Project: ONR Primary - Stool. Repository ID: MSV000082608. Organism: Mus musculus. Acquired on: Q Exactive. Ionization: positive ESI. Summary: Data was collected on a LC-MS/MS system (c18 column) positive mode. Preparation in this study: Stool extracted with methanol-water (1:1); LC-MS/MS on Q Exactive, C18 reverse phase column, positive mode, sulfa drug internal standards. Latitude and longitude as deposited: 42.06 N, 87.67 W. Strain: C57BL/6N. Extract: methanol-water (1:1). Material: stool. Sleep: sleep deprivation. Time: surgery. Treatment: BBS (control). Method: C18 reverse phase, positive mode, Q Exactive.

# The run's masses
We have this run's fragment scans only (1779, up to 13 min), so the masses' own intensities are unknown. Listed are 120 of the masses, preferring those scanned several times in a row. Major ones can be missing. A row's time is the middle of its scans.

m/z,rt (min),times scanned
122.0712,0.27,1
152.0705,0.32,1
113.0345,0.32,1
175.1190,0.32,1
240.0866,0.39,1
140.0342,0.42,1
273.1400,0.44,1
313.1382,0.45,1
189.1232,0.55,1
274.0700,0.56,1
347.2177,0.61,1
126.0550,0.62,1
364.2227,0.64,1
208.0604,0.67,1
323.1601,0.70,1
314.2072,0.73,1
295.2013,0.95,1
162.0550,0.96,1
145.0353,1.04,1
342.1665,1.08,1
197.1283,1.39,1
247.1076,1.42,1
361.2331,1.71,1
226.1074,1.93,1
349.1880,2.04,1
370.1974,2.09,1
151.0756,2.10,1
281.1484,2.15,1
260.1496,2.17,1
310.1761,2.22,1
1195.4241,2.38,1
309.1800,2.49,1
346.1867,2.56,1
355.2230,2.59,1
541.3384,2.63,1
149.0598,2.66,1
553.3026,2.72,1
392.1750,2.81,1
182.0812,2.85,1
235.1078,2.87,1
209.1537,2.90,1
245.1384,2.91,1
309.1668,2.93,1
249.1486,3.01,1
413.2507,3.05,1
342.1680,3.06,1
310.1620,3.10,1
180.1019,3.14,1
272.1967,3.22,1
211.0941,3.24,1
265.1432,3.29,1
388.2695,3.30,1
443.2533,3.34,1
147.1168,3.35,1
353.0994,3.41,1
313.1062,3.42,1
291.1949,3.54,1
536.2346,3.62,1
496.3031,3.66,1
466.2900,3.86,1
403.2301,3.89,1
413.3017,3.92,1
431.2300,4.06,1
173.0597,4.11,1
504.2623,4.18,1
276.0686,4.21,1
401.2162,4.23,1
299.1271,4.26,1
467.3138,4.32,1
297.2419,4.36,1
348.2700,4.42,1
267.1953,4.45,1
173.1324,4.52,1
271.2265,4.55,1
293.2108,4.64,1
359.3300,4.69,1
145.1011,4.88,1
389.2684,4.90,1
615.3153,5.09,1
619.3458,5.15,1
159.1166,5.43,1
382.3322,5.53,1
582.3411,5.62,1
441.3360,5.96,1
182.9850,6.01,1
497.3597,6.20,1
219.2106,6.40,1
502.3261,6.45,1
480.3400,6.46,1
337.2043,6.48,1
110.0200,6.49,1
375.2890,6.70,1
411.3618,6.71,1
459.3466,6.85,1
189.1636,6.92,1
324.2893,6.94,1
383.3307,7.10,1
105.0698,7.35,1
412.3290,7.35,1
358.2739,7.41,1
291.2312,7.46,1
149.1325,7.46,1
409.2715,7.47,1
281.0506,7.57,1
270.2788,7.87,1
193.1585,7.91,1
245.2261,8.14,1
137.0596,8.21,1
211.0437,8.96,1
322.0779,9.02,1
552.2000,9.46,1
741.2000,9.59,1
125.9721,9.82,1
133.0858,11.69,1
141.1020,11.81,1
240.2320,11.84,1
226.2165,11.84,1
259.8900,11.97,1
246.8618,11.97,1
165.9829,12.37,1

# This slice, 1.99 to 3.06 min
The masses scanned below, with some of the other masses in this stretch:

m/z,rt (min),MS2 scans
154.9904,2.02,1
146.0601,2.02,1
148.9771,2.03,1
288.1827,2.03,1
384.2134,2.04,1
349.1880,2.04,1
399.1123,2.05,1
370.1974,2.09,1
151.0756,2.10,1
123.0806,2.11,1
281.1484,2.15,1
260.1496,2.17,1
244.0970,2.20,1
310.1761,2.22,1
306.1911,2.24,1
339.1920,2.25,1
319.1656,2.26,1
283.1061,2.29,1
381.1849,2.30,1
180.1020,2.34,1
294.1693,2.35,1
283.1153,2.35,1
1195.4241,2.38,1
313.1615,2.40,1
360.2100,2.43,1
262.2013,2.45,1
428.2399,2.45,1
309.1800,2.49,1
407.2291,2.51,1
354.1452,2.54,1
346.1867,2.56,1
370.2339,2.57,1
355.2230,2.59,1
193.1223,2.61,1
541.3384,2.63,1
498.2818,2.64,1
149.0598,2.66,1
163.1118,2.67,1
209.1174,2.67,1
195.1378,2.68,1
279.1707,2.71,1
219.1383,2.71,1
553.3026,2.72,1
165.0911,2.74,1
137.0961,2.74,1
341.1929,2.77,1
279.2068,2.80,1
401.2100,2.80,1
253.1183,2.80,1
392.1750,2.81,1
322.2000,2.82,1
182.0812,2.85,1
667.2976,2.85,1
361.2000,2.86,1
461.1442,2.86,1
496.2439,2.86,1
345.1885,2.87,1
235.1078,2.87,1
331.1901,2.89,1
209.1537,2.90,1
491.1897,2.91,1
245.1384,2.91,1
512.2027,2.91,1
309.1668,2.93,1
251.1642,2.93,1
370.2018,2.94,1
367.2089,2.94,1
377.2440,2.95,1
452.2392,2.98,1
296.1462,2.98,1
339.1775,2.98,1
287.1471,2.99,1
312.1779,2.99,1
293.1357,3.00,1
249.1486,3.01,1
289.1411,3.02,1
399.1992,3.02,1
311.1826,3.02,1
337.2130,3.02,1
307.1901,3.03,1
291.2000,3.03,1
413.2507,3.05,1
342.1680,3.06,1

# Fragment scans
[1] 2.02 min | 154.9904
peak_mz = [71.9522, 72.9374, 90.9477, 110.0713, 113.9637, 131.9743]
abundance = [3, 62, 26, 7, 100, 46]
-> Reads as inorganic or metal-containing ion. (p = 0.80)

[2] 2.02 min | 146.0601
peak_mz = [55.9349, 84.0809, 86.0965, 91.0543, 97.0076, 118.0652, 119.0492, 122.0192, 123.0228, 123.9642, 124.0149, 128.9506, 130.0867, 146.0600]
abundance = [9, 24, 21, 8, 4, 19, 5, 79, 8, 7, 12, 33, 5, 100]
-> Composition C9H8NO+; not identified further. A better scan would help confirm this. Much of the strong signal is not assigned to this ion.

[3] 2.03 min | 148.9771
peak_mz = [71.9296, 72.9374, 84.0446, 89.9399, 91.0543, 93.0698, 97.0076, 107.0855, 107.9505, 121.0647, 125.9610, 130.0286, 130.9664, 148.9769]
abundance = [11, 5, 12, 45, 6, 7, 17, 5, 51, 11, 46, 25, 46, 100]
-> Reads as iron adduct ion (FeC2H7NO3+). (p = 0.97)

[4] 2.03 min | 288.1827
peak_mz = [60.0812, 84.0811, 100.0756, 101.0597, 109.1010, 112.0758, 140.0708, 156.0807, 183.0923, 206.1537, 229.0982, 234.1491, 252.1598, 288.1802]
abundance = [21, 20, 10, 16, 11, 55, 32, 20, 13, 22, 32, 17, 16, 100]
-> By mass alone: 140.0708 C7H10NO2+, 112.0758 C6H10NO+, 109.1010 C8H13+, 100.0756 C5H10NO+, 84.0811 C5H10N+, 60.0812 C3H10N+. No confident formula. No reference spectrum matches.

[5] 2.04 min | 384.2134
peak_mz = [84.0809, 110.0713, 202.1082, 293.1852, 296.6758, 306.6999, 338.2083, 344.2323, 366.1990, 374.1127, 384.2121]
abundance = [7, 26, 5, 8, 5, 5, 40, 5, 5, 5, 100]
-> C18H30N3O6+; most likely C18H29N3O6 as [M+H]+. No structure assigned. A better scan would help confirm this. (p = 0.73).
Possible structures for C18H29N3O6 [M+H]+ (probability): O=C(O)CCCCCCCCCC(O)C(=O)NC(Cc1cnc[nH]1)C(=O)O (in silico), p=10%; none of these, p=90%
Fragment ions: m/z 384.2121 precursor; m/z 338.2083 C17H28N3O4+ (CH2O2 lost); m/z 293.1852 C16H25N2O3+ (C2H5NO3 lost); m/z 202.1082 C9H16NO4+; m/z 110.0713 C5H8N3+; m/z 84.0809 C5H10N+

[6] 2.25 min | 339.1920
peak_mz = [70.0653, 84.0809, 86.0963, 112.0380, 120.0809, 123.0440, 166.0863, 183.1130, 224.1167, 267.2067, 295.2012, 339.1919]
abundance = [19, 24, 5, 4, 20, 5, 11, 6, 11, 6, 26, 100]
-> By mass alone: 123.0440 C7H7O2+, 120.0809 C8H10N+, 86.0963 C5H12N+, 84.0809 C5H10N+, 70.0653 C4H8N+. Candidate ion formulas, none certain: C17H27N2O5+, score 0.25. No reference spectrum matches.

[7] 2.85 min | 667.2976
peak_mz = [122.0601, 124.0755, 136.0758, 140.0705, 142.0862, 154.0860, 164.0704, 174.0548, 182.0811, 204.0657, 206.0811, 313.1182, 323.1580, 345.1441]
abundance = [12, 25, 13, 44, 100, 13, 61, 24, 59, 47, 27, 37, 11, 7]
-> By mass alone: 154.0860 C8H12NO2+, 142.0862 C7H12NO2+, 140.0705 C7H10NO2+, 136.0758 C8H10NO+, 124.0755 C7H10NO+, 122.0601 C7H8NO+. No confident formula. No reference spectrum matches.

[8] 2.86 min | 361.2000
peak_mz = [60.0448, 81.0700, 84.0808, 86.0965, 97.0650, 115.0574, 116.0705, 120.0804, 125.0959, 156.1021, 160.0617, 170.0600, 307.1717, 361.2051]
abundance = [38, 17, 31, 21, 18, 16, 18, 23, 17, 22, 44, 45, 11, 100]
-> By mass alone: 160.0617 C7H6N5+, 156.1021 C8H14NO2+, 125.0959 C8H13O+, 120.0804 C8H10N+, 116.0705 C5H10NO2+, 97.0650 C6H9O+, 86.0965 C5H12N+, 84.0808 C5H10N+, 81.0700 C6H9+, 60.0448 C2H6NO+. No confident formula. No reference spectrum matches.

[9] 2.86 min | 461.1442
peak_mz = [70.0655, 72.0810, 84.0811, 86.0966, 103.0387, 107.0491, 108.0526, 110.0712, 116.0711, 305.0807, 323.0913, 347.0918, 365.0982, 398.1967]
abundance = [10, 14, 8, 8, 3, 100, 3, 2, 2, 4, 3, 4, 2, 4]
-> By mass alone: 107.0491 C7H7O+, 86.0966 C5H12N+, 84.0811 C5H10N+, 72.0810 C4H10N+, 70.0655 C4H8N+. No confident formula. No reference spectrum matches.

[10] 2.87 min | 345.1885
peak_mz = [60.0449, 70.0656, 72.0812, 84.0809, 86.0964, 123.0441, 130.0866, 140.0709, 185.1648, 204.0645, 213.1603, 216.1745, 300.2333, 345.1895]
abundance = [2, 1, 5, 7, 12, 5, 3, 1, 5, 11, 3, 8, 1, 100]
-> By mass alone: 140.0709 C7H10NO2+, 130.0866 C6H12NO2+, 123.0441 C7H7O2+, 86.0964 C5H12N+, 84.0809 C5H10N+, 72.0812 C4H10N+, 70.0656 C4H8N+, 60.0449 C2H6NO+. No confident formula. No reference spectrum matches.

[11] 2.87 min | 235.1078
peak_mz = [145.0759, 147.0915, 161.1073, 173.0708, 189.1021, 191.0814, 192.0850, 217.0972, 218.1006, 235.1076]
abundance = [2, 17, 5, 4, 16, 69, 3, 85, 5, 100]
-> Tentatively 4-(2-hydroxyethyl)-6,7-dimethyl-1H-quinoxaline-2,3-dione, Cc1cc2[nH]c(=O)c(=O)n(CCO)c2cc1C (C12H14N2O3, [M+H]+). (p = 0.56).
Possible structures for C12H14N2O3 [M+H]+ (probability): 4-(2-hydroxyethyl)-6,7-dimethyl-1H-quinoxaline-2,3-dione, Cc1cc2[nH]c(=O)c(=O)n(CCO)c2cc1C, p=56%; none of these, p=44%
Fragment ions: m/z 235.1076 precursor; m/z 217.0972 C12H13N2O2+ (H2O lost); m/z 191.0814 C10H11N2O2+ (C2H4O lost); m/z 189.1021 C11H13N2O+ (CH2O2 lost); m/z 173.0708 C10H9N2O+ (C2H6O2 lost); m/z 161.1073 C10H13N2+ (C2H2O3 lost); m/z 147.0915 C9H11N2+ (C3H4O3 lost)

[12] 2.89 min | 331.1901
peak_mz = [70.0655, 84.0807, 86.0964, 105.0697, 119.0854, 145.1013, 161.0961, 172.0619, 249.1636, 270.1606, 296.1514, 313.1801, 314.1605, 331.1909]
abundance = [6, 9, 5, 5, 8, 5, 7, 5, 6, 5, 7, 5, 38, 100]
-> Mass differences fit H2O to 313.1801. By mass alone: 145.1013 C11H13+, 119.0854 C9H11+, 105.0697 C8H9+, 86.0964 C5H12N+, 84.0807 C5H10N+, 70.0655 C4H8N+. No confident formula. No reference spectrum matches.

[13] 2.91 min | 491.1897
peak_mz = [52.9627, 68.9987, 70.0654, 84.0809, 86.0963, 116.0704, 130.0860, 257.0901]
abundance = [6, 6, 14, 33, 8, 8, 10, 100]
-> Appears at about the same time as scan 11, and the two masses fit one molecule, C12H14N2O3, as [M+H]+ there and [2M+Na]+ here. The ion is then C24H28N4NaO6+.
Fragment ions: m/z 257.0901 C12H14N2NaO3+; m/z 130.0860 C6H12NO2+; m/z 116.0704 C5H10NO2+; m/z 86.0963 C5H12N+; m/z 84.0809 C5H10N+; m/z 70.0654 C4H8N+

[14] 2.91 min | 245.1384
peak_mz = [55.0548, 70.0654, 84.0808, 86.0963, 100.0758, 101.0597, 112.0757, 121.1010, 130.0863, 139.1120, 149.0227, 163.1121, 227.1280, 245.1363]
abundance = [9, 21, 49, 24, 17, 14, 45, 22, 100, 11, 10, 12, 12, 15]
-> Mass differences fit H2O to 227.1280. By mass alone: 139.1120 C9H15O+, 121.1010 C9H13+, 112.0757 C6H10NO+, 101.0597 C5H9O2+, 100.0758 C5H10NO+, 86.0963 C5H12N+, 84.0808 C5H10N+, 70.0654 C4H8N+, 55.0548 C4H7+. No confident formula. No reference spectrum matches.

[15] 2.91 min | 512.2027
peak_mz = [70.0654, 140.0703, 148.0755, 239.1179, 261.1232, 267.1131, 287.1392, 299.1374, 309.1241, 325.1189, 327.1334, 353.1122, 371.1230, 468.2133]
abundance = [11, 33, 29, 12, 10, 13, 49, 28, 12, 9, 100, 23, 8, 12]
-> Best ion formula, uncertain: C26H30N3O8+. (p = 0.75).
Fragment ions: m/z 468.2133 C25H30N3O6+ (CO2 lost); m/z 371.1230 C19H19N2O6+; m/z 353.1122 C19H17N2O5+; m/z 327.1334 C18H19N2O4+; m/z 325.1189 C18H17N2O4+; m/z 309.1241 C18H17N2O3+; m/z 299.1374 C14H21NO6+•; m/z 287.1392 C16H19N2O3+; m/z 267.1131 C16H15N2O2+; m/z 261.1232 C14H17N2O3+; m/z 239.1179 C15H15N2O+; m/z 148.0755 C9H10NO+; m/z 140.0703 C7H10NO2+; m/z 70.0654 C4H8N+

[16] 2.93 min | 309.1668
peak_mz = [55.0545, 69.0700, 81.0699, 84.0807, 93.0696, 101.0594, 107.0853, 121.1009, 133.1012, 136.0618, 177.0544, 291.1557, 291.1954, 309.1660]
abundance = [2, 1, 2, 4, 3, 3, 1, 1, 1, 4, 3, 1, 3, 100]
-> Mass differences fit H2O to 291.1557. Candidate ion formulas, none certain: C13H21N6O3+, score 0.71. If C13H21N6O3+: assigned product ions: 291.1557 C13H19N6O2+, 136.0618 C5H6N5+, 121.1009 C9H13+, 107.0853 C8H11+, 101.0594 C5H9O2+, 93.0696 C7H9+, 84.0807 C5H10N+, 81.0699 C6H9+, 69.0700 C5H9+, 55.0545 C4H7+. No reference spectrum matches.

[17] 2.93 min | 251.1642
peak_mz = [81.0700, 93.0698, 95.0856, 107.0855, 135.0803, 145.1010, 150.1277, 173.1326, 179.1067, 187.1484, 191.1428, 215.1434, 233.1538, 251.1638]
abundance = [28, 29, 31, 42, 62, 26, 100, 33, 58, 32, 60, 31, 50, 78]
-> C15H23O3+; most likely C15H22O3 as [M+H]+. No structure assigned. (p = 0.74).
Fragment ions: m/z 251.1638 precursor; m/z 233.1538 C15H21O2+ (H2O lost); m/z 215.1434 C15H19O+ (2 H2O lost); m/z 191.1428 C13H19O+ (C2H4O2 lost); m/z 187.1484 C14H19+ (CH2O2 + H2O lost); m/z 179.1067 C11H15O2+ (C4H8O lost); m/z 173.1326 C13H17+ (C2H6O3 lost); m/z 145.1010 C11H13+; m/z 135.0803 C9H11O+; m/z 107.0855 C8H11+; m/z 95.0856 C7H11+; m/z 93.0698 C7H9+; m/z 81.0700 C6H9+

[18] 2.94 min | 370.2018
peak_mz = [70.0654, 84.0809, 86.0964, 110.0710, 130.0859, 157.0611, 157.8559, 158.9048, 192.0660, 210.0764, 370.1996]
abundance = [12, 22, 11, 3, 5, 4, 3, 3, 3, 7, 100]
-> By mass alone: 157.0611 C6H9N2O3+, 130.0859 C6H12NO2+, 110.0710 C5H8N3+, 86.0964 C5H12N+, 84.0809 C5H10N+, 70.0654 C4H8N+. No confident formula. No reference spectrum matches.

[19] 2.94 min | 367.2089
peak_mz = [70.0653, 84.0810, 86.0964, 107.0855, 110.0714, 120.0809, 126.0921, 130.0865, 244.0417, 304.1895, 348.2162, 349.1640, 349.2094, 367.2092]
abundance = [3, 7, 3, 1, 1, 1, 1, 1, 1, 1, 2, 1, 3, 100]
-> By mass alone: 130.0865 C6H12NO2+, 120.0809 C8H10N+, 110.0714 C5H8N3+, 107.0855 C8H11+, 86.0964 C5H12N+, 84.0810 C5H10N+, 70.0653 C4H8N+. No confident formula. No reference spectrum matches.

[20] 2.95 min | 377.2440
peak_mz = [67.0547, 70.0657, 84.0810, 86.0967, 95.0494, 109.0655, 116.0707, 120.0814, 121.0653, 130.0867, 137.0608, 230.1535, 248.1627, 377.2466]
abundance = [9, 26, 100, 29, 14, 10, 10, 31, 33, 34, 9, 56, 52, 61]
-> By mass alone: 130.0867 C6H12NO2+, 121.0653 C8H9O+, 120.0814 C8H10N+, 116.0707 C5H10NO2+, 109.0655 C7H9O+, 95.0494 C6H7O+, 86.0967 C5H12N+, 84.0810 C5H10N+, 70.0657 C4H8N+, 67.0547 C5H7+. No confident formula. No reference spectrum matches.

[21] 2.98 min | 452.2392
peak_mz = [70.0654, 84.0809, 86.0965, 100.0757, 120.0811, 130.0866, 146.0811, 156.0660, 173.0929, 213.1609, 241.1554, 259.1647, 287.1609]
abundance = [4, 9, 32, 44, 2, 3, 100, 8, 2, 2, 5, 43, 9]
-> C22H34N3O7+; most likely C22H33N3O7 as [M+H]+. No structure assigned. (p = 0.90).
Fragment ions: m/z 287.1609 C13H23N2O5+; m/z 259.1647 C12H23N2O4+; m/z 241.1554 C12H21N2O3+; m/z 156.0660 C7H10NO3+; m/z 146.0811 C6H12NO3+; m/z 100.0757 C5H10NO+; m/z 86.0965 C5H12N+; m/z 84.0809 C5H10N+

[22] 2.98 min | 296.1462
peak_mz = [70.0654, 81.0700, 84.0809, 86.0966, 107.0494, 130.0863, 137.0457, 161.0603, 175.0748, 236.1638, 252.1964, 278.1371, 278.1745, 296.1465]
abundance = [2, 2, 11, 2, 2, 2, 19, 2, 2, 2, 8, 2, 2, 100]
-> Best ion formula, uncertain: C19H22NS+. A better scan would help confirm this.

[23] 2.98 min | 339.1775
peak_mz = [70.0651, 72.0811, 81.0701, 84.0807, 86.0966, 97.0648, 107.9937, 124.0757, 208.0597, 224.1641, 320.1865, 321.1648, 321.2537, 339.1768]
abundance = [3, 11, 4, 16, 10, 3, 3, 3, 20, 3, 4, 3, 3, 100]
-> By mass alone: 124.0757 C7H10NO+, 97.0648 C6H9O+, 86.0966 C5H12N+, 84.0807 C5H10N+, 81.0701 C6H9+, 72.0811 C4H10N+, 70.0651 C4H8N+. No confident formula. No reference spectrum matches.

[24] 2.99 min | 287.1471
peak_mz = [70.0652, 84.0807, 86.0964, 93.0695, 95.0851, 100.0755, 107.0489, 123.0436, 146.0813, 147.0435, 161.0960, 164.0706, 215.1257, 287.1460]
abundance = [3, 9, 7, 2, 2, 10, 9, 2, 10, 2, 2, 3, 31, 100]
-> By mass alone: 107.0489 C7H7O+, 100.0755 C5H10NO+, 95.0851 C7H11+, 93.0695 C7H9+, 86.0964 C5H12N+, 84.0807 C5H10N+, 70.0652 C4H8N+. No confident formula. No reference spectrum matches.

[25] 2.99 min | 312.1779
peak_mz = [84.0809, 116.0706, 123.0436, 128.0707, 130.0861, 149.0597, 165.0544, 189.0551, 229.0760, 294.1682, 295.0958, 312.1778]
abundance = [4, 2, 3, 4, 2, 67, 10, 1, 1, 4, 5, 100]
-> Best ion formula, uncertain: C14H27NNaO5+. This ion alone may not settle the call. (p = 0.74).
Fragment ions: m/z 312.1778 precursor; m/z 294.1682 C14H25NNaO4+ (H2O lost); m/z 165.0544 C9H9O3+; m/z 149.0597 C9H9O2+; m/z 128.0707 C6H10NO2+; m/z 123.0436 C7H7O2+; m/z 84.0809 C5H10N+

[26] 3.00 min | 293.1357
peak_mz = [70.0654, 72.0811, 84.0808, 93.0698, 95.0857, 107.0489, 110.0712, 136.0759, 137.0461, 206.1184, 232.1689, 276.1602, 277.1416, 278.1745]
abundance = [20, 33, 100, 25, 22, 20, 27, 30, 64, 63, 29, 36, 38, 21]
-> By mass alone: 137.0461 C5H5N4O+, 136.0759 C8H10NO+, 110.0712 C5H8N3+, 107.0489 C7H7O+, 95.0857 C7H11+, 93.0698 C7H9+, 84.0808 C5H10N+, 72.0811 C4H10N+, 70.0654 C4H8N+. No confident formula. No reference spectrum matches.

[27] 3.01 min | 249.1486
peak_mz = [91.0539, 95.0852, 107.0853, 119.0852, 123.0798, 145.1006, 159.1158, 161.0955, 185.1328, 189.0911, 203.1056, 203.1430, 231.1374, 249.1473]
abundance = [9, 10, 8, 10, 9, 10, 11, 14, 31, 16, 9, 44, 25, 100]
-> Mass differences fit H2O to 231.1374, CH2O2 to 203.1430, CH2O2 + H2O to 185.1328. By mass alone: 145.1006 C11H13+, 119.0852 C9H11+, 107.0853 C8H11+, 95.0852 C7H11+, 91.0539 C7H7+. No confident formula. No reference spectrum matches.

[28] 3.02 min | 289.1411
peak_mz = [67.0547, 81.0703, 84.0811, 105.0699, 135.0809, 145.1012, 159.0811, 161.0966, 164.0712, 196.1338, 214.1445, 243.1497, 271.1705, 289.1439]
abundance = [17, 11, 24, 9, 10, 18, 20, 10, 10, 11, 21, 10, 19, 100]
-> By mass alone: 145.1012 C11H13+, 135.0809 C9H11O+, 105.0699 C8H9+, 84.0811 C5H10N+, 81.0703 C6H9+, 67.0547 C5H7+. No confident formula. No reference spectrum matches.

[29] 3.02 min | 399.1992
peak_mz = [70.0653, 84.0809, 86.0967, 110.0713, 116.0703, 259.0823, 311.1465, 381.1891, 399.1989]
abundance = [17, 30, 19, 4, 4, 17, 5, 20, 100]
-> Mass differences fit H2O to 381.1891. By mass alone: 116.0703 C5H10NO2+, 110.0713 C5H8N3+, 86.0967 C5H12N+, 84.0809 C5H10N+, 70.0653 C4H8N+. Candidate ion formulas, none certain: C16H27N6O6+, score 0.11. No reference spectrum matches.

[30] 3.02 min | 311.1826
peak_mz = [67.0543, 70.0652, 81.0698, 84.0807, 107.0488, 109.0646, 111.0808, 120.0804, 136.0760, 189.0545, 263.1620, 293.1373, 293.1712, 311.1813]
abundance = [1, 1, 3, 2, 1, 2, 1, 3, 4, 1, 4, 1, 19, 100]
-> Mass differences fit H2O to 293.1712. By mass alone: 120.0804 C8H10N+, 109.0646 C7H9O+, 107.0488 C7H7O+, 84.0807 C5H10N+, 81.0698 C6H9+, 70.0652 C4H8N+. No confident formula. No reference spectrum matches.

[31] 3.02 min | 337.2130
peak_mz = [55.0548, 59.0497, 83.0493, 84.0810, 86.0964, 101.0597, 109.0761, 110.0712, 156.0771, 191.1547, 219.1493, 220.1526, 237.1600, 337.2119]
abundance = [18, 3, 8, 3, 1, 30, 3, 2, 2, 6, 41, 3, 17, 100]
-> Best ion formula, uncertain: C18H29N2O4+. A better scan would help confirm this. (p = 0.70).
Fragment ions: m/z 337.2119 precursor; m/z 237.1600 C13H21N2O2+; m/z 219.1493 C13H19N2O+; m/z 191.1547 C12H19N2+; m/z 109.0761 C6H9N2+; m/z 101.0597 C5H9O2+; m/z 84.0810 C5H10N+; m/z 83.0493 C5H7O+; m/z 59.0497 C3H7O+; m/z 55.0548 C4H7+

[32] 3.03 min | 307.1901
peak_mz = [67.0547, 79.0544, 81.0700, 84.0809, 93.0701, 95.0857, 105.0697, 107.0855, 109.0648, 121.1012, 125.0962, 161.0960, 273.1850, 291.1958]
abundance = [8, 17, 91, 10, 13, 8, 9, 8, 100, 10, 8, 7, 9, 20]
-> By mass alone: 125.0962 C8H13O+, 121.1012 C9H13+, 109.0648 C7H9O+, 107.0855 C8H11+, 105.0697 C8H9+, 95.0857 C7H11+, 93.0701 C7H9+, 84.0809 C5H10N+, 81.0700 C6H9+, 79.0544 C6H7+, 67.0547 C5H7+. No confident formula. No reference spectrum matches.

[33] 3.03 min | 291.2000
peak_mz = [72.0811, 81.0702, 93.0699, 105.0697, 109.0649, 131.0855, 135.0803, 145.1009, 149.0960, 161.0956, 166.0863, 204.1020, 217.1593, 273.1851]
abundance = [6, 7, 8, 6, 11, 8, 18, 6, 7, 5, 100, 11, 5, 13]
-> By mass alone: 81.0702 C6H9+, 72.0811 C4H10N+. No confident formula. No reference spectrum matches.

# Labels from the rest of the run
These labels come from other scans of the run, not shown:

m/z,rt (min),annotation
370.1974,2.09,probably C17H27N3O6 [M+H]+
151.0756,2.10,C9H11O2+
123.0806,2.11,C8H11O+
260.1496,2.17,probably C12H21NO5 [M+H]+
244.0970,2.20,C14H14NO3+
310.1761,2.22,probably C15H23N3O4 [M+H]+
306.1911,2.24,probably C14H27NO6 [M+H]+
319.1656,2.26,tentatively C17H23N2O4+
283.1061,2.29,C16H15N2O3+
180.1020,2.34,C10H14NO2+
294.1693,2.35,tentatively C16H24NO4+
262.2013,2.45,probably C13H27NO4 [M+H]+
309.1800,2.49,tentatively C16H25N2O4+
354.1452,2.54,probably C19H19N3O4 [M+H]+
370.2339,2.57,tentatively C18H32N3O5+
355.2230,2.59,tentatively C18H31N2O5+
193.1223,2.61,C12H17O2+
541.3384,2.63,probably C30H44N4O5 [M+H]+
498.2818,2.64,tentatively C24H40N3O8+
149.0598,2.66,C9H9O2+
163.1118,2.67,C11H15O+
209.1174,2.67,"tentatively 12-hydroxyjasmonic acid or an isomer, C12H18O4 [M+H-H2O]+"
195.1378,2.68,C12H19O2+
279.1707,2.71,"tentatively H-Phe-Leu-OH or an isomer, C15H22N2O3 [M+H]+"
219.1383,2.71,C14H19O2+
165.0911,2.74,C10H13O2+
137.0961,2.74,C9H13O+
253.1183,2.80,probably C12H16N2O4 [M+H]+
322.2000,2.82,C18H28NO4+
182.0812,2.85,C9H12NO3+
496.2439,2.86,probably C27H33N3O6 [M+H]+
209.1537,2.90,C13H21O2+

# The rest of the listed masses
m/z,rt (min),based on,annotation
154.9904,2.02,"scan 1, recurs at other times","probably an inorganic or metal-containing ion (perhaps background, or a peak's tail)"
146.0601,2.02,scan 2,probably C9H8NO+ (the spectrum may be mixed)
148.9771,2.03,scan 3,probably an iron adduct ion
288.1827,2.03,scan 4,unassigned
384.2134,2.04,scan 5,probably C18H29N3O6 [M+H]+
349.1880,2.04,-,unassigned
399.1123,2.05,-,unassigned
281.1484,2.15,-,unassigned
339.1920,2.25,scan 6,unassigned
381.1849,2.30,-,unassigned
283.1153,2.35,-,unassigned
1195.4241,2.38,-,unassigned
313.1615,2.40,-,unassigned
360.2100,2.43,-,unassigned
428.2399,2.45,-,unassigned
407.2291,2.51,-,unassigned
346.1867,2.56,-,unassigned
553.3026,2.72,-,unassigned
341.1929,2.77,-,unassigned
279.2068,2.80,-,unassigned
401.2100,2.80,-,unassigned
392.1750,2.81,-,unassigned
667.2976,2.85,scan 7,unassigned
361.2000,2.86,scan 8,unassigned
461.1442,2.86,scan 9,unassigned
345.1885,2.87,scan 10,unassigned
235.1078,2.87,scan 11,"tentatively 4-(2-hydroxyethyl)-6,7-dimethyl-1H-quinoxaline-2,3-dione, C12H14N2O3 [M+H]+"
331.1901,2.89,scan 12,unassigned
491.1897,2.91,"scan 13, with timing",probably [2M+Na]+ of the molecule that gives 235.1078 (C12H14N2O3)
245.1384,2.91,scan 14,unassigned
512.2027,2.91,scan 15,tentatively C26H30N3O8+
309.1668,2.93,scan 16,unassigned
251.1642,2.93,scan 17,probably C15H22O3 [M+H]+
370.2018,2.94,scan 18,unassigned
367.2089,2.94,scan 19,unassigned
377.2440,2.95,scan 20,unassigned
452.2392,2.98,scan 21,probably C22H33N3O7 [M+H]+
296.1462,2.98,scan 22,tentatively C19H22NS+
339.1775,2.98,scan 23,unassigned
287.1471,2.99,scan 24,unassigned
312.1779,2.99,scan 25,tentatively C14H27NNaO5+
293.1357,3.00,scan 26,unassigned
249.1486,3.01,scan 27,unassigned
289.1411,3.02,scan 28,unassigned
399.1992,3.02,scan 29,unassigned
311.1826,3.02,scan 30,unassigned
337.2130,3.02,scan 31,tentatively C18H29N2O4+
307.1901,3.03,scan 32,unassigned
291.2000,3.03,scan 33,unassigned
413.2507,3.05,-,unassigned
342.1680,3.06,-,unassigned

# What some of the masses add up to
- At 2.87 min, 2 masses probably come from one molecule, tentatively 4-(2-hydroxyethyl)-6,7-dimethyl-1H-quinoxaline-2,3-dione (C12H14N2O3): 235.1078 [M+H]+ and 491.1897 [2M+Na]+.